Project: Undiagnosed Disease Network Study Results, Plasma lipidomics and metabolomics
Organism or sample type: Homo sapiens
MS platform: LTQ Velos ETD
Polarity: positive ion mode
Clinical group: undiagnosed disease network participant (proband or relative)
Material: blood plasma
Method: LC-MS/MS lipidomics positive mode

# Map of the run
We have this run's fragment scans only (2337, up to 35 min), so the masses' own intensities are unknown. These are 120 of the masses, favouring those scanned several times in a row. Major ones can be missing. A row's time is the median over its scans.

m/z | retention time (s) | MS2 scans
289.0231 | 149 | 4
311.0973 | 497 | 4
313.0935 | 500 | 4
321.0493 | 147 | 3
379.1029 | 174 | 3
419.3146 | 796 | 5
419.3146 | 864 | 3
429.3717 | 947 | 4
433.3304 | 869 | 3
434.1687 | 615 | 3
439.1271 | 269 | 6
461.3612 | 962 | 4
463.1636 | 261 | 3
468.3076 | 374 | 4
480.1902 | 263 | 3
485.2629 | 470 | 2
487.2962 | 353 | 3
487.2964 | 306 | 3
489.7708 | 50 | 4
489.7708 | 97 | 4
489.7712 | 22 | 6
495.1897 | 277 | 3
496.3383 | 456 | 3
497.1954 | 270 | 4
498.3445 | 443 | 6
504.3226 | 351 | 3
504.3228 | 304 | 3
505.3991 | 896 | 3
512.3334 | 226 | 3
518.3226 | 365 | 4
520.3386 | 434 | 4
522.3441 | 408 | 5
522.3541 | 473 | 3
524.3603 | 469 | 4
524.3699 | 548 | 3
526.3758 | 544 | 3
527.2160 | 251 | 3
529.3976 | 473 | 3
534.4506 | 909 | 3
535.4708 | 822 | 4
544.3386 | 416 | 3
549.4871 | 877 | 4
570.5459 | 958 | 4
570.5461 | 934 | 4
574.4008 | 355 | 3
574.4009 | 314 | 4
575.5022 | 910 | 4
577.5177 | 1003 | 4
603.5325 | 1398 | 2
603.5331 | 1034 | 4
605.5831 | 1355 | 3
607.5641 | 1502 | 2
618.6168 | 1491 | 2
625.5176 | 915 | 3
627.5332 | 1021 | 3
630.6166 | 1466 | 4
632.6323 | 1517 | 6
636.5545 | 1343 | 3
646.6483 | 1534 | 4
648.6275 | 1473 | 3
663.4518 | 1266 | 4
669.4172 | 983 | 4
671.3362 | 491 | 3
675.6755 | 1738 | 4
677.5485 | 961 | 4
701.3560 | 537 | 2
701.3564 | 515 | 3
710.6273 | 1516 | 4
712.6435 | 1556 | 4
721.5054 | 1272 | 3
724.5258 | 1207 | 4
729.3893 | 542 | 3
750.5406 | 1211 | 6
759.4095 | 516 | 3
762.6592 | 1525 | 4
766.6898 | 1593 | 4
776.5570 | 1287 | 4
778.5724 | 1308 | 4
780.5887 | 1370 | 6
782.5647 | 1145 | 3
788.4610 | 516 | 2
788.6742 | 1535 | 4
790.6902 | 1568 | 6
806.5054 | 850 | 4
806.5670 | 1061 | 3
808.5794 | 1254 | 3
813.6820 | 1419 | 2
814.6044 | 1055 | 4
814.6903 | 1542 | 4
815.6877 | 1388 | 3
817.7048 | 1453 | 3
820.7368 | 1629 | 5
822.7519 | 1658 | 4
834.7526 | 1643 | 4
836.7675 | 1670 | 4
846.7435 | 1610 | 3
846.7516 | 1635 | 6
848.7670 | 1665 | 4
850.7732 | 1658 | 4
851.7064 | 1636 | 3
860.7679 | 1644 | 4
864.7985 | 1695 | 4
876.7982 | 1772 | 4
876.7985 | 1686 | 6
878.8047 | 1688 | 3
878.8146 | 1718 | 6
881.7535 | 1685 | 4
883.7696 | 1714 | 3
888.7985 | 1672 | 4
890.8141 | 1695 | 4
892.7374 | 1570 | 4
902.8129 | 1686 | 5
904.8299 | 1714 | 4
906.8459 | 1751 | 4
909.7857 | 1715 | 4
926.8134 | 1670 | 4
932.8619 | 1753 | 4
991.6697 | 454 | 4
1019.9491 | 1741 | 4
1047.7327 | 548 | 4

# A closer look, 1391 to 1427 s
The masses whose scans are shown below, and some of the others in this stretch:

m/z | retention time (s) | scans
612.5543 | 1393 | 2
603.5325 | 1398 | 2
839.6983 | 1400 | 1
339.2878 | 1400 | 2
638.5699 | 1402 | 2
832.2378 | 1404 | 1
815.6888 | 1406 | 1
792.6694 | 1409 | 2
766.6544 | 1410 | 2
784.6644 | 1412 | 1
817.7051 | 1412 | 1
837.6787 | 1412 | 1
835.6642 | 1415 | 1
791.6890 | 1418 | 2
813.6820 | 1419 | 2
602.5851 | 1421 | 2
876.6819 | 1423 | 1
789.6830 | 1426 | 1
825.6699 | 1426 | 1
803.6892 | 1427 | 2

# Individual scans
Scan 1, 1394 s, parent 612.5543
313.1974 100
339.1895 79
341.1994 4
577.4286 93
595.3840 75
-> Ion formula probably C37H74NO5+. This scan alone may not settle the call. Much of the strong signal is not assigned to this ion.

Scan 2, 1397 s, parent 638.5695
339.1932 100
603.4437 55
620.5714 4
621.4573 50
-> Ion formula C39H76NO5+; adduct and structure open. This scan alone may not settle the call. Much of the strong signal is not assigned to this ion.

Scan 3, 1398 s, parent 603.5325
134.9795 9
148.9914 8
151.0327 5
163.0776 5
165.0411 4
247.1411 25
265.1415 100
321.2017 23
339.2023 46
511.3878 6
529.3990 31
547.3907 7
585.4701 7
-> Ion formula C39H71O4+; adduct and structure open. This scan alone may not settle the call.

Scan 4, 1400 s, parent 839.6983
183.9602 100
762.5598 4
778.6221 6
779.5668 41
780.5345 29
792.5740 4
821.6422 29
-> Ion formula C49H96N2O6P+; adduct and structure open. This scan alone may not settle the call. Much of the strong signal is not assigned to this ion.

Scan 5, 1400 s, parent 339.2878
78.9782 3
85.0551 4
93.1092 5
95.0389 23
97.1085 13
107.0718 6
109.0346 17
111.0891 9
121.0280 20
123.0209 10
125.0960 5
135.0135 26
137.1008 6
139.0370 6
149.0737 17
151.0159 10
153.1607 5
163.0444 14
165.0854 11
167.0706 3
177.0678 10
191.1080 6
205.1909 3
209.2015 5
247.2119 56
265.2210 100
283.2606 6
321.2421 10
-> Ion formula C21H39O3+; adduct and structure open. This scan alone may not settle the call. Much of the strong signal is not assigned to this ion.

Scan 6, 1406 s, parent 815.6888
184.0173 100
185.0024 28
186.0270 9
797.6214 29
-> Ion formula probably C47H94N2O6P+. The selected precursor is its M+2 isotope peak.

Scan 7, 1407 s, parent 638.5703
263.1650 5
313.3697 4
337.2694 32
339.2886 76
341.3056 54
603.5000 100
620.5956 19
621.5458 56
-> Ion formula C39H76NO5+; adduct and structure open. Estimated probability 1.00.
Fragment ions:
339.2886 = C21H39O3+
341.3056 = C21H41O3+
621.5458 = C39H73O5+ loss of NH3

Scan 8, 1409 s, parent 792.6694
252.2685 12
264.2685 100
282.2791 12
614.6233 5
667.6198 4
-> Probably HexCer 42:2;O2, C48H91NO8, as [M+H-H2O]+. Estimated probability 0.82.
Fragment ions:
252.2685 = C17H34N+
264.2685 = C18H34N+
282.2791 = C18H36NO+
614.6233 = C42H80NO+ loss of C6H10O6

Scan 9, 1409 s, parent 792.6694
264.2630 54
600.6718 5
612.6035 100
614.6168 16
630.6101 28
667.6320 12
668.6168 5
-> Tentatively the lipid HexCer 42:2;O2 (C48H91NO8, [M+H-H2O]+). Estimated probability 0.57.
Fragment ions:
630.6101 = C46H78+•
668.6168 = C41H82NO5+ loss of C7H8O2

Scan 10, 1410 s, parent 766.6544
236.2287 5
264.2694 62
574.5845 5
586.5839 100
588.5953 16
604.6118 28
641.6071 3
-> Ion formula C46H88NO7+; adduct and structure open. This scan alone may not settle the call.

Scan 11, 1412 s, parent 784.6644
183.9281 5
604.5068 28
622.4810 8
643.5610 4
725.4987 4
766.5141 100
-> Ion formula C46H90NO8+; adduct and structure open. This scan alone may not settle the call. Much of the strong signal is not assigned to this ion.

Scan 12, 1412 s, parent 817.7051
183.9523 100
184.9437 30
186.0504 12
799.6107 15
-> Ion formula probably C47H96N2O6P+. The selected precursor is its M+2 isotope peak.

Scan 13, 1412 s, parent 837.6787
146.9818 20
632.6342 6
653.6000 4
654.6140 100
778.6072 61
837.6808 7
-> Probably SM 42:1;O2, C47H95N2O6P, as [M+Na]+. Estimated probability 0.87.
Fragment ions:
146.9818 = C2H5NaO4P+
632.6342 = C42H82NO2+
654.6140 = C42H81NNaO2+ loss of C5H14NO4P
778.6072 = C44H86NNaO6P+ loss of C3H9N
837.6808 = C47H95N2NaO6P+ precursor

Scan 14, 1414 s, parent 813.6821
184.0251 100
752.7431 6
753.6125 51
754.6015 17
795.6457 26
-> Probably SM 42:2;O2, C47H93N2O6P, as [M+H]+. This scan alone may not settle the call. Estimated probability 0.74.
Fragment ions:
753.6125 = C45H86O6P+ loss of C2H8N2

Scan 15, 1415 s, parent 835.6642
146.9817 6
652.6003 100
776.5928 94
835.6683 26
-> Elutes with scan 14, and together they fit one molecule, C47H93N2O6P, as [M+H]+ there and [M+Na]+ here. Lipid SM 42:2;O2 (C47H93N2O6P, [M+Na]+); chains and positions are not fixed. Estimated probability 0.94.
Fragment ions:
146.9817 = C2H5NaO4P+
776.5928 = C44H84NNaO6P+ loss of C3H9N
835.6683 = C47H93N2NaO6P+ precursor

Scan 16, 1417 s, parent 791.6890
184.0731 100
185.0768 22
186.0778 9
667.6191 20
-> Probably SM 40:0;O2, C45H93N2O6P, as [M+H]+. The selected precursor is its M+2 isotope peak. Estimated probability 0.76.

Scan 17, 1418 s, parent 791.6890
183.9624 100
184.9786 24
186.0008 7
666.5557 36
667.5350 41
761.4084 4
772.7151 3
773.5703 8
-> Ion formula probably C45H94N2O6P+. The selected precursor is its M+2 isotope peak.

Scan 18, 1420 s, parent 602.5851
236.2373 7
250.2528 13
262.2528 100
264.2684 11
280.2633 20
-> Tentatively the lipid Cer 40:2;O2 (C40H77NO3, [M+H-H2O]+). Estimated probability 0.67.
Fragment ions:
236.2373 = C16H30N+
250.2528 = C17H32N+
262.2528 = C18H32N+
264.2684 = C18H34N+
280.2633 = C18H34NO+

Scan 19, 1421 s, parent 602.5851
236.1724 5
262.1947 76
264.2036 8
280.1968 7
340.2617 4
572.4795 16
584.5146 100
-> Ion formula C40H76NO2+; adduct and structure open. This scan alone may not settle the call. Much of the strong signal is not assigned to this ion.

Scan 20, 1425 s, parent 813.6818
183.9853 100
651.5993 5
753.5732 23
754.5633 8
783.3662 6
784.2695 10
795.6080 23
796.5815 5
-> Ion formula probably C47H94N2O6P+. Much of the strong signal is not assigned to this ion.

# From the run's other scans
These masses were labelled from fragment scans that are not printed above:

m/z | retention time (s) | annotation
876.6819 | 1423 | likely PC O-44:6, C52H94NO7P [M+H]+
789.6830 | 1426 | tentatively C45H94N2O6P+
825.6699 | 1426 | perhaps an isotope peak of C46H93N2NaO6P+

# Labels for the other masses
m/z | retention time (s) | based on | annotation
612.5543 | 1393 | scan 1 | tentatively C37H74NO5+ (the spectrum may be mixed)
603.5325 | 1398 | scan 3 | probably C39H71O4+
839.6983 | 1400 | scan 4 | probably C49H96N2O6P+ (the spectrum may be mixed)
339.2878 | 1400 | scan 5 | probably C21H39O3+ (the spectrum may be mixed)
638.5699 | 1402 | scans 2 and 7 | probably C39H76NO5+ (the spectrum may be mixed)
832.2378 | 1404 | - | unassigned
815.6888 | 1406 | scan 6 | perhaps an isotope peak of C47H94N2O6P+
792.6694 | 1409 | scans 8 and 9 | likely HexCer 42:2;O2, C48H91NO8 [M+H-H2O]+
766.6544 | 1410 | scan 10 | probably C46H88NO7+
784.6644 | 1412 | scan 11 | probably C46H90NO8+ (the spectrum may be mixed)
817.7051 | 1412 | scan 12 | perhaps an isotope peak of C47H96N2O6P+
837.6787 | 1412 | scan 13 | likely SM 42:1;O2, C47H95N2O6P [M+Na]+
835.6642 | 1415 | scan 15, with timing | probably [M+Na]+ of the molecule that gives 813.6820 (likely SM 42:2;O2)
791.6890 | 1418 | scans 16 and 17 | perhaps an isotope peak of C45H94N2O6P+
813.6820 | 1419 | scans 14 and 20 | likely SM 42:2;O2, C47H93N2O6P [M+H]+
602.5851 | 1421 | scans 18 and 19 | tentatively Cer 40:2;O2, C40H77NO3 [M+H-H2O]+
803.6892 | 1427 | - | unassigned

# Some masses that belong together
- At 1419 s, 2 masses probably come from one molecule, likely SM 42:2;O2 (C47H93N2O6P): 813.6820 [M+H]+ and 835.6642 [M+Na]+.